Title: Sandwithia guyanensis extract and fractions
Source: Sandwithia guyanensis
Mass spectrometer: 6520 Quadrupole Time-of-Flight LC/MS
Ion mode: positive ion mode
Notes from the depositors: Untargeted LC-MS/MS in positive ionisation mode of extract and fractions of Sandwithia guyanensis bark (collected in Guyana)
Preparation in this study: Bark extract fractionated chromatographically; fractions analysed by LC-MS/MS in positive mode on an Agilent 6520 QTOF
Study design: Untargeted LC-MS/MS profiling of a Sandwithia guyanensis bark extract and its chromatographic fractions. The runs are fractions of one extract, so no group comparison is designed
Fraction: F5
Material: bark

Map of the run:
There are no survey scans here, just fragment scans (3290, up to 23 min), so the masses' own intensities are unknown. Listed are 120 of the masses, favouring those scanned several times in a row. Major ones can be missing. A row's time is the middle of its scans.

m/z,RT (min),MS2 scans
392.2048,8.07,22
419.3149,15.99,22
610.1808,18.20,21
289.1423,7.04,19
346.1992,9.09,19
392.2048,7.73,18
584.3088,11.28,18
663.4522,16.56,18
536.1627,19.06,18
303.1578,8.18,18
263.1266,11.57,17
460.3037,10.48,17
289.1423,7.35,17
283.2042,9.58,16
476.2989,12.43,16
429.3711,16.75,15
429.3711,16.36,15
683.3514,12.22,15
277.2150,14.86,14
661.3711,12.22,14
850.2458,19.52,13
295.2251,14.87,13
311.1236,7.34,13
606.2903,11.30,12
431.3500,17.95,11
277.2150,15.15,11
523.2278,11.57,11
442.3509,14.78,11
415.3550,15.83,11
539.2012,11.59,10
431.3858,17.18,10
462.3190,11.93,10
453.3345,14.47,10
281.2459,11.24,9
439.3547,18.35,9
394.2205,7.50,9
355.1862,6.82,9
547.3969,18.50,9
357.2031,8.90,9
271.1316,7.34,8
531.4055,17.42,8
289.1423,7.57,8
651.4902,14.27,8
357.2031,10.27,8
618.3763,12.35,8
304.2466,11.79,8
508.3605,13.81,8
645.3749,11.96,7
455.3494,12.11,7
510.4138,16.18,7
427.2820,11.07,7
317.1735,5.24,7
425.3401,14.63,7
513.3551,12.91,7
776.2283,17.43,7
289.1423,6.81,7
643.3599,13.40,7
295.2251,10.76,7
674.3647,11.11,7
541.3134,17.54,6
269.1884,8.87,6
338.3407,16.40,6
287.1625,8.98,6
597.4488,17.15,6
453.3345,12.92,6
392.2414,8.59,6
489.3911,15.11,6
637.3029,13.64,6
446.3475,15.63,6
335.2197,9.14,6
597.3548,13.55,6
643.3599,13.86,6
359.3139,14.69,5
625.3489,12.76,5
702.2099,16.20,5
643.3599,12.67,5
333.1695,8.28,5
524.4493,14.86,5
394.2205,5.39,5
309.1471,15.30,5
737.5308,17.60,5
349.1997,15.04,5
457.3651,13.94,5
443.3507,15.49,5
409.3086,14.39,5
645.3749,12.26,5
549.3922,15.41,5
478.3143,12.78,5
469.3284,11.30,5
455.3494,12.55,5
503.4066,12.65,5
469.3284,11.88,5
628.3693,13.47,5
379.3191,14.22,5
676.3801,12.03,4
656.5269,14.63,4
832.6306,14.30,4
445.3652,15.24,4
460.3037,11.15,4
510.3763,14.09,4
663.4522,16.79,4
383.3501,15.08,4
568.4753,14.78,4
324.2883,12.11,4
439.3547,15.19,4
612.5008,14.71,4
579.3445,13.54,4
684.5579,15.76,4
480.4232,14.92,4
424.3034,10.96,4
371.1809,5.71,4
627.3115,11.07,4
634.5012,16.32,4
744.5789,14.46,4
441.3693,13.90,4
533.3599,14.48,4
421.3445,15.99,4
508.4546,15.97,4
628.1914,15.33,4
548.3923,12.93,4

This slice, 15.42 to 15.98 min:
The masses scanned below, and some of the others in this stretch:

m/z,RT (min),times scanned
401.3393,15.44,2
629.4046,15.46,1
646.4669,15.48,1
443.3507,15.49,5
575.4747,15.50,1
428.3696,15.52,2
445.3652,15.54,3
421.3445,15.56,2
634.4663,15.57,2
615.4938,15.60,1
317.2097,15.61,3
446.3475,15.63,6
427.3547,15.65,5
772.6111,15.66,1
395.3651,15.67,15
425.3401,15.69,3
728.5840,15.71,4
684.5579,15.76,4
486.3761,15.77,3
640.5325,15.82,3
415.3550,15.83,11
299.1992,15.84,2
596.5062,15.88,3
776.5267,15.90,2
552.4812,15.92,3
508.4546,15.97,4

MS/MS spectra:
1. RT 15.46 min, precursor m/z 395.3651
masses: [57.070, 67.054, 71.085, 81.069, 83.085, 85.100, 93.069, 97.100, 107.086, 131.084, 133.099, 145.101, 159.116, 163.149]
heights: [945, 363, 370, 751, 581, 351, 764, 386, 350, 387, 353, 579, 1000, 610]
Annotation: Ion formula C29H47+; adduct and structure open. This scan alone may not settle the call.
Peak assignments:
m/z 163.149 C12H19+
m/z 145.101 C11H13+
m/z 107.086 C8H11+
m/z 93.069 C7H9+
m/z 83.085 C6H11+
m/z 81.069 C6H9+
m/z 71.085 C5H11+
m/z 67.054 C5H7+
m/z 57.070 C4H9+
Chance of each structure:
Ikshusterol, CCC(CCC(C)C1CCC2C3C(O)C=C4CC(O)CCC4(C)C3CCC12C)C(C)C as [M+H-2H2O]+, p=0.13
CCC(C=CC(C)C1CCC2C3CC=C4CC=CCC4(C)C3CCC12C)C(C)C as [M+H]+, p=0.05
other, p=0.82

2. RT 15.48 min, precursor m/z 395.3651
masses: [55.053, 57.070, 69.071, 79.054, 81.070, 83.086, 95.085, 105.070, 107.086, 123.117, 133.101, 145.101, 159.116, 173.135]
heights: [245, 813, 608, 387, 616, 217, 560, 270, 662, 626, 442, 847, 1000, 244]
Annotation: Likely formula C29H50O2 ([M+H-2H2O]+, ion C29H47+).
Peak assignments:
m/z 159.116 C12H15+
m/z 145.101 C11H13+
m/z 133.101 C10H13+
m/z 123.117 C9H15+
m/z 107.086 C8H11+
m/z 105.070 C8H9+
m/z 95.085 C7H11+
m/z 83.086 C6H11+
m/z 81.070 C6H9+
m/z 79.054 C6H7+
m/z 69.071 C5H9+
m/z 57.070 C4H9+
m/z 55.053 C4H7+

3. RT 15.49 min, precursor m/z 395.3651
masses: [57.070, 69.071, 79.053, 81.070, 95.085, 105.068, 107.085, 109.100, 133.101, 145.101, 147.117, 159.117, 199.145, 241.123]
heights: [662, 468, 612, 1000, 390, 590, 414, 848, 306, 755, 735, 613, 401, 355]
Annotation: Likely formula C29H50O2 ([M+H-2H2O]+, ion C29H47+). Class: Steroids and steroid derivatives.
Peak assignments:
m/z 159.117 C12H15+
m/z 147.117 C11H15+
m/z 145.101 C11H13+
m/z 133.101 C10H13+
m/z 107.085 C8H11+
m/z 95.085 C7H11+
m/z 81.070 C6H9+
m/z 57.070 C4H9+

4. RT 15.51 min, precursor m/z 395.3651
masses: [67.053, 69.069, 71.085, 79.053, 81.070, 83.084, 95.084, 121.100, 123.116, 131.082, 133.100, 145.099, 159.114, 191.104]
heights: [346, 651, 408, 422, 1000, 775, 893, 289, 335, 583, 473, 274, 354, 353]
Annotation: Ion formula C29H47+; adduct and structure open.

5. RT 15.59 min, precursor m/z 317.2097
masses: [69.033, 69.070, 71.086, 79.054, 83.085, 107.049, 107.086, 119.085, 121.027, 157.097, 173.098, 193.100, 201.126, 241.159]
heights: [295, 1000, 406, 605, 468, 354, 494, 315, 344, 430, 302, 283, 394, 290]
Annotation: Ion formula C20H29O3+; adduct and structure open.
Peak assignments:
m/z 241.159 C17H21O+
m/z 119.085 C9H11+
m/z 107.086 C8H11+
m/z 107.049 C7H7O+
m/z 83.085 C6H11+
m/z 79.054 C6H7+
m/z 71.086 C5H11+
m/z 69.070 C5H9+
m/z 69.033 C4H5O+

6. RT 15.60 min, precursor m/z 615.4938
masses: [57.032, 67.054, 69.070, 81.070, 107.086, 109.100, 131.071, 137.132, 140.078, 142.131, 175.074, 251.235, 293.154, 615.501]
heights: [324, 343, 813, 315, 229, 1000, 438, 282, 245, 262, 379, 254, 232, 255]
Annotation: Tentative composition C37H68NaO5+.

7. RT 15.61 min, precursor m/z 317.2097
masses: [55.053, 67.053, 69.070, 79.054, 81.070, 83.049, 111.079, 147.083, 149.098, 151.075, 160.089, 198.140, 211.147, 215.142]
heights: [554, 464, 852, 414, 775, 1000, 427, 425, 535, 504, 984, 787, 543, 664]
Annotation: Ion formula C20H29O3+; adduct and structure open.
Peak assignments:
m/z 211.147 C16H19+
m/z 198.140 C15H18+•
m/z 160.089 C11H12O+•
m/z 151.075 C9H11O2+
m/z 83.049 C5H7O+
m/z 81.070 C6H9+
m/z 79.054 C6H7+
m/z 69.070 C5H9+

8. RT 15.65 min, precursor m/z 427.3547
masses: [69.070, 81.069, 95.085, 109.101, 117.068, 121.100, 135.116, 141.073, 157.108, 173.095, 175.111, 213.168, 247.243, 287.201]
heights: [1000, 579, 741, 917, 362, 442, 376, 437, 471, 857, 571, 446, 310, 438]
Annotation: Ion formula C29H47O2+; adduct and structure open.
Peak assignments:
m/z 287.201 C19H27O2+
m/z 247.243 C18H31+
m/z 175.111 C12H15O+
m/z 135.116 C10H15+
m/z 109.101 C8H13+
m/z 95.085 C7H11+
m/z 69.070 C5H9+

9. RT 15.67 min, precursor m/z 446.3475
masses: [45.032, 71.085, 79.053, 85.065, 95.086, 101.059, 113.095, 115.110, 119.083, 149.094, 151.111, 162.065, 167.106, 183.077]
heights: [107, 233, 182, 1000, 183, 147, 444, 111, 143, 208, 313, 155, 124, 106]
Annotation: Low-mass fragments fit 95.086 C7H11+, 85.065 C5H9O+. No confident formula. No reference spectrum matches.

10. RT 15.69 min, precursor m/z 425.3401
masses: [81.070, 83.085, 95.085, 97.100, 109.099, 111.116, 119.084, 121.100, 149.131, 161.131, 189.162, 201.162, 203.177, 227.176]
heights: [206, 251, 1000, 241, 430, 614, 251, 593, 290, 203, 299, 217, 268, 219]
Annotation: Ion formula C29H45O2+; adduct and structure open.

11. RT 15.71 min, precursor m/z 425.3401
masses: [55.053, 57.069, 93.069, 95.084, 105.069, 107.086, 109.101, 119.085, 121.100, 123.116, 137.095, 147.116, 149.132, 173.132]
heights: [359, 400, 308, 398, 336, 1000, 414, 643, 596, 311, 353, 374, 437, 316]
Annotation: Ion formula C29H45O2+; adduct and structure open.
Peak assignments:
m/z 173.132 C13H17+
m/z 149.132 C11H17+
m/z 147.116 C11H15+
m/z 119.085 C9H11+
m/z 109.101 C8H13+
m/z 107.086 C8H11+
m/z 93.069 C7H9+
m/z 57.069 C4H9+

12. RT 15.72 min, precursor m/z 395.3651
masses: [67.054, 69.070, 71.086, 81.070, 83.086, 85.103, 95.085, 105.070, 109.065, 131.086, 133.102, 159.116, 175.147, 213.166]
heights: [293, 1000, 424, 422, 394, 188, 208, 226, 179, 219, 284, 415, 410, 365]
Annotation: Ion formula C29H47+; adduct and structure open.
Peak assignments:
m/z 133.102 C10H13+
m/z 131.086 C10H11+
m/z 105.070 C8H9+
m/z 95.085 C7H11+
m/z 83.086 C6H11+
m/z 81.070 C6H9+
m/z 71.086 C5H11+
m/z 69.070 C5H9+
m/z 67.054 C5H7+

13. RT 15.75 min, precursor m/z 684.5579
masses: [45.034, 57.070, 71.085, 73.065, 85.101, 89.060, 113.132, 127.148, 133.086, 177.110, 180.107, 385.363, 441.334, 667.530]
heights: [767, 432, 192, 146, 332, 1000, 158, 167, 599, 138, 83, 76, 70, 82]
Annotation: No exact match. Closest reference: Polidocanol, CCCCCCCCCCCCOCCOCCOCCOCCOCCOCCOCCOCCOCCO ([M+NH4]+ 600.4681), shifted by +84.0939 (+C6H12). Ion C36H78NO10+, neutral C36H74O10. The scaffold is a hypothesis.
Peak assignments:
m/z 127.148 C9H19+
m/z 113.132 C8H17+
m/z 85.101 C6H13+
m/z 73.065 C4H9O+
m/z 71.085 C5H11+
m/z 57.070 C4H9+
m/z 45.034 C2H5O+

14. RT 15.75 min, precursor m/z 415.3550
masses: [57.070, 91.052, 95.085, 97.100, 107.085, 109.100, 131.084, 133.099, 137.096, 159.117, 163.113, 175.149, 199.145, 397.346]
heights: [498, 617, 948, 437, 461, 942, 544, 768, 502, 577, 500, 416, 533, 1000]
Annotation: Ion formula C28H47O2+; adduct and structure open. Class: Steroids and steroid derivatives.
Peak assignments:
m/z 397.346 C28H45O+
m/z 175.149 C13H19+
m/z 163.113 C11H15O+
m/z 159.117 C12H15+
m/z 137.096 C9H13O+
m/z 109.100 C8H13+
m/z 107.085 C8H11+
m/z 97.100 C7H13+
m/z 95.085 C7H11+
m/z 57.070 C4H9+
Chance of each structure for C28H46O2 [M+H]+:
C=C1C(=CC=C2CCCC3(C)C2CCC3C(C)CCC(C)C(C)C)CC(O)CC1O, p=0.06
4alpha-formyl-5alpha-cholest-8-en-3beta-ol, CC(C)CCCC(C)C1CCC2C3=C(CCC21C)C1(C)CCC(O)C(C=O)C1CC3, p=0.05
other, p=0.89

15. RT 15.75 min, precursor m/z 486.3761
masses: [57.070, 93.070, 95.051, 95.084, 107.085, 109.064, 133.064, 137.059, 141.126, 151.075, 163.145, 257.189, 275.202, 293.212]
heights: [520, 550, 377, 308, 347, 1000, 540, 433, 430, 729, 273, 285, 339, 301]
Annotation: Low-mass fragments fit 107.085 C8H11+, 93.070 C7H9+, 57.070 C4H9+. No confident formula. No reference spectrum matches.

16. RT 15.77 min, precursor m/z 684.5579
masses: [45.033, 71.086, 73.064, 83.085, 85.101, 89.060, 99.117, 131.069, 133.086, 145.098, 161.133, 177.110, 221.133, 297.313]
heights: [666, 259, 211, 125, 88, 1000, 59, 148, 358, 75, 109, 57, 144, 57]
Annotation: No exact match. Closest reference: Polidocanol, CCCCCCCCCCCCOCCOCCOCCOCCOCCOCCOCCOCCOCCO ([M+NH4]+ 600.4681), shifted by +84.0939 (+C6H12). Likely C36H74O10, observed as [M+NH4]+. The scaffold is a hypothesis.
Peak assignments:
m/z 221.133 C17H17+
m/z 99.117 C7H15+
m/z 85.101 C6H13+
m/z 83.085 C6H11+
m/z 73.064 C4H9O+
m/z 71.086 C5H11+
m/z 45.033 C2H5O+

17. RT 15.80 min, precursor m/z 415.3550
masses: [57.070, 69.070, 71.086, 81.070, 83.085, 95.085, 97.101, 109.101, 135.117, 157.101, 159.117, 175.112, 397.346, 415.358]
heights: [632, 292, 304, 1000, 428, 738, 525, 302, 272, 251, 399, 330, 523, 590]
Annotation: Likely formula C28H46O2 ([M+H]+, ion C28H47O2+).
Peak assignments:
m/z 415.358 precursor
m/z 397.346 C28H45O+
m/z 175.112 C12H15O+
m/z 159.117 C12H15+
m/z 157.101 C12H13+
m/z 135.117 C10H15+
m/z 109.101 C8H13+
m/z 97.101 C7H13+
m/z 95.085 C7H11+
m/z 83.085 C6H11+
m/z 81.070 C6H9+
m/z 71.086 C5H11+
m/z 69.070 C5H9+
m/z 57.070 C4H9+
Chance of each structure for C28H46O2 [M+H]+:
7-Ketocampesterol, CC(C)C(C)CCC(C)C1CCC2C3C(=O)C=C4CC(O)CCC4(C)C3CCC12C, p=0.12
CC(C)C(C)CCC(C)C1CCC2C3C(C=O)=C4CC(O)CCC4(C)C3CCC12C, p=0.10
5a-Campestan-3,6-dion, CC(C)C(C)CCC(C)C1CCC2C3CC(=O)C4CC(=O)CCC4(C)C3CCC12C, p=0.04
CCC(CCCC1CCC2C3C(=O)C=C4CC(O)CCC4(C)C3CCC12C)C(C)C, p=0.04
CC(CCCC(C)(C)C)C1CCC2C3C(=O)C=C4CC(O)CCC4(C)C3CCC12C, p=0.03
other, p=0.67

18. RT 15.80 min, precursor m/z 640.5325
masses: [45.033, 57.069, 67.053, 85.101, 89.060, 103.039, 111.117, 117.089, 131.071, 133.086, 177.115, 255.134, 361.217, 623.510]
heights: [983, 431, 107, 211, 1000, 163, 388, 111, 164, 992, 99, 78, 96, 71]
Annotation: Likely formula C34H70O9 ([M+NH4]+, ion C34H74NO9+).
Peak assignments:
m/z 623.510 C34H71O9+
m/z 131.071 C6H11O3+
m/z 111.117 C8H15+
m/z 103.039 C4H7O3+
m/z 85.101 C6H13+
m/z 57.069 C4H9+
m/z 45.033 C2H5O+
Chance of each structure for C34H70O9 [M+NH4]+:
CCCCCCCCCCCCCCCCCCOCCOCCOCCOCCOCCOCCOCCOCCO, p=0.47
other, p=0.53

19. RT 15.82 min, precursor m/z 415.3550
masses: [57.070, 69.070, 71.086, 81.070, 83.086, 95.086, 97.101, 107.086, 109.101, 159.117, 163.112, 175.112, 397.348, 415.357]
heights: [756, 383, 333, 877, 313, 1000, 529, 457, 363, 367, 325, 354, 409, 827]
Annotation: Likely formula C28H46O2 ([M+H]+, ion C28H47O2+). Class: Steroids and steroid derivatives.
Peak assignments:
m/z 415.357 precursor
m/z 397.348 C28H45O+
m/z 175.112 C12H15O+
m/z 163.112 C11H15O+
m/z 159.117 C12H15+
m/z 109.101 C8H13+
m/z 107.086 C8H11+
m/z 97.101 C7H13+
m/z 95.086 C7H11+
m/z 83.086 C6H11+
m/z 81.070 C6H9+
m/z 71.086 C5H11+
m/z 69.070 C5H9+
m/z 57.070 C4H9+
Chance of each structure for C28H46O2 [M+H]+:
7-Ketocampesterol, CC(C)C(C)CCC(C)C1CCC2C3C(=O)C=C4CC(O)CCC4(C)C3CCC12C, p=0.12
CC(C)C(C)CCC(C)C1CCC2C3C(C=O)=C4CC(O)CCC4(C)C3CCC12C, p=0.10
5a-Campestan-3,6-dion, CC(C)C(C)CCC(C)C1CCC2C3CC(=O)C4CC(=O)CCC4(C)C3CCC12C, p=0.04
CCC(CCCC1CCC2C3C(=O)C=C4CC(O)CCC4(C)C3CCC12C)C(C)C, p=0.04
CC(CCCC(C)(C)C)C1CCC2C3C(=O)C=C4CC(O)CCC4(C)C3CCC12C, p=0.03
other, p=0.67

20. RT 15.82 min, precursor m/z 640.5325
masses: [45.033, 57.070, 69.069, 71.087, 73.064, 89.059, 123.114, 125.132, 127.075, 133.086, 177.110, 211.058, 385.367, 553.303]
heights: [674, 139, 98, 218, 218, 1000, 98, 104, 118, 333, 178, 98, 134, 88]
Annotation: Likely formula C34H70O9 ([M+NH4]+, ion C34H74NO9+). Class: Organooxygen compounds.
Peak assignments:
m/z 127.075 C7H11O2+
m/z 125.132 C9H17+
m/z 73.064 C4H9O+
m/z 69.069 C5H9+
m/z 57.070 C4H9+
m/z 45.033 C2H5O+
Chance of each structure for C34H70O9 [M+NH4]+:
CCCCCCCCCCCCCCCCCCOCCOCCOCCOCCOCCOCCOCCOCCO, p=0.47
other, p=0.53

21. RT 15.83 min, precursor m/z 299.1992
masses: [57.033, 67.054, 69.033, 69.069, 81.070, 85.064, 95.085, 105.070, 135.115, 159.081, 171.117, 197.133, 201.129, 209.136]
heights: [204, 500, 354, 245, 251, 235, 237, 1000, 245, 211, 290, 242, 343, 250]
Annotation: Ion formula C20H27O2+; adduct and structure open.
Peak assignments:
m/z 197.133 C15H17+
m/z 171.117 C13H15+
m/z 159.081 C11H11O+
m/z 105.070 C8H9+
m/z 95.085 C7H11+
m/z 81.070 C6H9+
m/z 69.069 C5H9+
m/z 69.033 C4H5O+
m/z 67.054 C5H7+
m/z 57.033 C3H5O+

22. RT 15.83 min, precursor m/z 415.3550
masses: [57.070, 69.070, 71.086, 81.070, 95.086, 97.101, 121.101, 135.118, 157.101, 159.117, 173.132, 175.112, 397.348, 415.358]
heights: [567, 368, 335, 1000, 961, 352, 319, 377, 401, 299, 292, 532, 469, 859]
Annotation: Likely formula C28H46O2 ([M+H]+, ion C28H47O2+).
Peak assignments:
m/z 415.358 precursor
m/z 397.348 C28H45O+
m/z 175.112 C12H15O+
m/z 173.132 C13H17+
m/z 159.117 C12H15+
m/z 157.101 C12H13+
m/z 135.118 C10H15+
m/z 97.101 C7H13+
m/z 95.086 C7H11+
m/z 81.070 C6H9+
m/z 71.086 C5H11+
m/z 69.070 C5H9+
m/z 57.070 C4H9+
Chance of each structure for C28H46O2 [M+H]+:
7-Ketocampesterol, CC(C)C(C)CCC(C)C1CCC2C3C(=O)C=C4CC(O)CCC4(C)C3CCC12C, p=0.12
CC(C)C(C)CCC(C)C1CCC2C3C(C=O)=C4CC(O)CCC4(C)C3CCC12C, p=0.10
5a-Campestan-3,6-dion, CC(C)C(C)CCC(C)C1CCC2C3CC(=O)C4CC(=O)CCC4(C)C3CCC12C, p=0.04
CCC(CCCC1CCC2C3C(=O)C=C4CC(O)CCC4(C)C3CCC12C)C(C)C, p=0.04
CC(CCCC(C)(C)C)C1CCC2C3C(=O)C=C4CC(O)CCC4(C)C3CCC12C, p=0.03
other, p=0.67

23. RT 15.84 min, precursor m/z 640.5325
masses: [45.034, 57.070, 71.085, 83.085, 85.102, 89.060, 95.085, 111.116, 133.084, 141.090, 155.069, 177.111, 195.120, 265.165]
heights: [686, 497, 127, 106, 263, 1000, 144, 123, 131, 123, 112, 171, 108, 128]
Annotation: Likely formula C34H70O9 ([M+NH4]+, ion C34H74NO9+). Class: Organooxygen compounds.
Peak assignments:
m/z 265.165 C12H25O6+
m/z 155.069 C8H11O3+
m/z 111.116 C8H15+
m/z 95.085 C7H11+
m/z 85.102 C6H13+
m/z 83.085 C6H11+
m/z 71.085 C5H11+
m/z 57.070 C4H9+
m/z 45.034 C2H5O+
Chance of each structure for C34H70O9 [M+NH4]+:
CCCCCCCCCCCCCCCCCCOCCOCCOCCOCCOCCOCCOCCOCCO, p=0.47
other, p=0.53

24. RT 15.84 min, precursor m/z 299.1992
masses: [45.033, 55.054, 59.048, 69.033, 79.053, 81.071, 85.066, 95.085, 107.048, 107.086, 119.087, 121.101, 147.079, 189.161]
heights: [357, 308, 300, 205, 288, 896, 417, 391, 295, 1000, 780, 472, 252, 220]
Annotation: Ion formula C20H27O2+; adduct and structure open.
Peak assignments:
m/z 107.086 C8H11+
m/z 107.048 C7H7O+
m/z 95.085 C7H11+
m/z 85.066 C5H9O+
m/z 81.071 C6H9+
m/z 69.033 C4H5O+
m/z 59.048 C3H7O+
m/z 55.054 C4H7+
m/z 45.033 C2H5O+
Chance of each structure for C20H28O3 [M+H-H2O]+:
5,6-epoxyretinoate, CC(C=CC12OC1(C)CCCC2(C)C)=CC=CC(C)=CC(=O)O, p=0.05
C=C1CCC2C(C)(C)CCCC2(C)C1C=CC1=CC(=O)OC1O, p=0.04
hydroxyretinoate, CC(C=CC1=C(C)C(O)CCC1(C)C)=CC=CC(C)=CC(=O)O, p=0.03
other, p=0.88

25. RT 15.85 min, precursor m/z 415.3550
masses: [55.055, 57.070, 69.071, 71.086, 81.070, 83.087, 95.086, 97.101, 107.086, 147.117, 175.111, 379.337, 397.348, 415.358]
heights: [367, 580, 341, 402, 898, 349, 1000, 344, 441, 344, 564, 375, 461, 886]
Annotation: Likely formula C28H46O2 ([M+H]+, ion C28H47O2+).
Peak assignments:
m/z 415.358 precursor
m/z 397.348 C28H45O+
m/z 379.337 C28H43+
m/z 175.111 C12H15O+
m/z 147.117 C11H15+
m/z 107.086 C8H11+
m/z 97.101 C7H13+
m/z 95.086 C7H11+
m/z 83.087 C6H11+
m/z 81.070 C6H9+
m/z 71.086 C5H11+
m/z 69.071 C5H9+
m/z 57.070 C4H9+
m/z 55.055 C4H7+
Chance of each structure for C28H46O2 [M+H]+:
7-Ketocampesterol, CC(C)C(C)CCC(C)C1CCC2C3C(=O)C=C4CC(O)CCC4(C)C3CCC12C, p=0.12
CC(C)C(C)CCC(C)C1CCC2C3C(C=O)=C4CC(O)CCC4(C)C3CCC12C, p=0.10
5a-Campestan-3,6-dion, CC(C)C(C)CCC(C)C1CCC2C3CC(=O)C4CC(=O)CCC4(C)C3CCC12C, p=0.04
CCC(CCCC1CCC2C3C(=O)C=C4CC(O)CCC4(C)C3CCC12C)C(C)C, p=0.04
CC(CCCC(C)(C)C)C1CCC2C3C(=O)C=C4CC(O)CCC4(C)C3CCC12C, p=0.03
other, p=0.67

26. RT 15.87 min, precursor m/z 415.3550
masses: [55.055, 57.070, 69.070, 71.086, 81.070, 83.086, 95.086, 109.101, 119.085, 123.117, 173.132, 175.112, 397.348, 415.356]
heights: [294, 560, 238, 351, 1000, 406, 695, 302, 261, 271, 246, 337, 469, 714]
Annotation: Likely formula C28H46O2 ([M+H]+, ion C28H47O2+).
Peak assignments:
m/z 415.356 precursor
m/z 397.348 C28H45O+
m/z 175.112 C12H15O+
m/z 173.132 C13H17+
m/z 123.117 C9H15+
m/z 119.085 C9H11+
m/z 109.101 C8H13+
m/z 95.086 C7H11+
m/z 83.086 C6H11+
m/z 81.070 C6H9+
m/z 71.086 C5H11+
m/z 69.070 C5H9+
m/z 57.070 C4H9+
m/z 55.055 C4H7+
Chance of each structure for C28H46O2 [M+H]+:
7-Ketocampesterol, CC(C)C(C)CCC(C)C1CCC2C3C(=O)C=C4CC(O)CCC4(C)C3CCC12C, p=0.12
CC(C)C(C)CCC(C)C1CCC2C3C(C=O)=C4CC(O)CCC4(C)C3CCC12C, p=0.10
5a-Campestan-3,6-dion, CC(C)C(C)CCC(C)C1CCC2C3CC(=O)C4CC(=O)CCC4(C)C3CCC12C, p=0.04
CCC(CCCC1CCC2C3C(=O)C=C4CC(O)CCC4(C)C3CCC12C)C(C)C, p=0.04
CC(CCCC(C)(C)C)C1CCC2C3C(=O)C=C4CC(O)CCC4(C)C3CCC12C, p=0.03
other, p=0.67

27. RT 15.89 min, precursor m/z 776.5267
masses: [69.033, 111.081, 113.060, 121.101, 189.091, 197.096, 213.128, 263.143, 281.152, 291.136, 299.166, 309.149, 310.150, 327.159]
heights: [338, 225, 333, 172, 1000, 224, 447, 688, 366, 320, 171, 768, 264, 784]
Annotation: Low-mass fragments fit 113.060 C6H9O2+, 111.081 C7H11O+. No confident formula. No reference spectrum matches.

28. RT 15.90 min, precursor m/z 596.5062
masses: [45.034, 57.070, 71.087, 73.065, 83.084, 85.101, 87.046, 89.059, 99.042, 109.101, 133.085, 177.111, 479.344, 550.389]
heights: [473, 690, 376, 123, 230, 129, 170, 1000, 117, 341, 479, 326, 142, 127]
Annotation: Likely formula C32H66O8 ([M+NH4]+, ion C32H70NO8+). Class: Organooxygen compounds.
Peak assignments:
m/z 109.101 C8H13+
m/z 85.101 C6H13+
m/z 73.065 C4H9O+
m/z 57.070 C4H9+
m/z 45.034 C2H5O+
Chance of each structure for C32H66O8 [M+NH4]+:
CCCCCCCCCCCCCCCCCCOCCOCCOCCOCCOCCOCCOCCO, p=0.46
other, p=0.54

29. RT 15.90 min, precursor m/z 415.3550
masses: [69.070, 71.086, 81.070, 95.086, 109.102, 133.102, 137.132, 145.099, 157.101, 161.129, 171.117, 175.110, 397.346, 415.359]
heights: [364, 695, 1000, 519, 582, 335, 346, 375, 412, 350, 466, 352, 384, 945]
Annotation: Ion formula C28H47O2+; adduct and structure open.
Peak assignments:
m/z 415.359 precursor
m/z 397.346 C28H45O+
m/z 171.117 C13H15+
m/z 157.101 C12H13+
m/z 137.132 C10H17+
m/z 109.102 C8H13+
m/z 95.086 C7H11+
m/z 81.070 C6H9+
m/z 71.086 C5H11+
m/z 69.070 C5H9+

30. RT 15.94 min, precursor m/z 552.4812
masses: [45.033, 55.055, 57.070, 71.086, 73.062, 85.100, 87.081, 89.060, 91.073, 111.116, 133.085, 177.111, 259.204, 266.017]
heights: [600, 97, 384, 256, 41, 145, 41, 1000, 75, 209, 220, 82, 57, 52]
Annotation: Likely formula C30H62O7 ([M+NH4]+, ion C30H66NO7+). Class: Organooxygen compounds.
Peak assignments:
m/z 111.116 C8H15+
m/z 87.081 C5H11O+
m/z 85.100 C6H13+
m/z 71.086 C5H11+
m/z 57.070 C4H9+
m/z 55.055 C4H7+
m/z 45.033 C2H5O+
Chance of each structure for C30H62O7 [M+NH4]+:
CCCCCCCCCCCCCCCCCCOCCOCCOCCOCCOCCOCCO, p=0.47
other, p=0.53

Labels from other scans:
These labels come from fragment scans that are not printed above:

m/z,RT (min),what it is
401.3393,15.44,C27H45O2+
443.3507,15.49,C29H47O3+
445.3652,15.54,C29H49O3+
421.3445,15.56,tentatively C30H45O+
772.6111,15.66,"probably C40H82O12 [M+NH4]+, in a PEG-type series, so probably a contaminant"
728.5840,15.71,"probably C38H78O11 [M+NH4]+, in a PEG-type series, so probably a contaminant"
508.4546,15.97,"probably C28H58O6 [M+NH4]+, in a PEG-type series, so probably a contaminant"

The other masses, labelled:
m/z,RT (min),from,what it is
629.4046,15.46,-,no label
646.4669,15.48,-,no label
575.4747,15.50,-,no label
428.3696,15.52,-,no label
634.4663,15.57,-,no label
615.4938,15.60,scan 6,tentatively C37H68NaO5+
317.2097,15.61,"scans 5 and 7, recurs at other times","C20H29O3+ (perhaps background, or a peak's tail)"
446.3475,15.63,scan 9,no label
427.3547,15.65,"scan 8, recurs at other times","C29H47O2+ (perhaps background, or a peak's tail)"
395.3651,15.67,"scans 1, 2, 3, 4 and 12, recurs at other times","probably C29H50O2 [M+H-2H2O]+ (perhaps background, or a peak's tail)"
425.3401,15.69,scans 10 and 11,probably C29H45O2+
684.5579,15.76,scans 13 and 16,"probably C36H74O10 [M+NH4]+, in a PEG-type series, so probably a contaminant"
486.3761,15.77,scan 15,no label
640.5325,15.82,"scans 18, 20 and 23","probably C34H70O9 [M+NH4]+, in a PEG-type series, so probably a contaminant"
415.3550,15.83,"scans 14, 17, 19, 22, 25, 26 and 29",probably C28H46O2 [M+H]+
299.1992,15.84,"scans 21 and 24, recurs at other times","C20H27O2+ (perhaps background, or a peak's tail)"
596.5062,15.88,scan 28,"probably C32H66O8 [M+NH4]+, in a PEG-type series, so probably a contaminant"
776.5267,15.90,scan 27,no label
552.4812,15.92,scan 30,"probably C30H62O7 [M+NH4]+, in a PEG-type series, so probably a contaminant"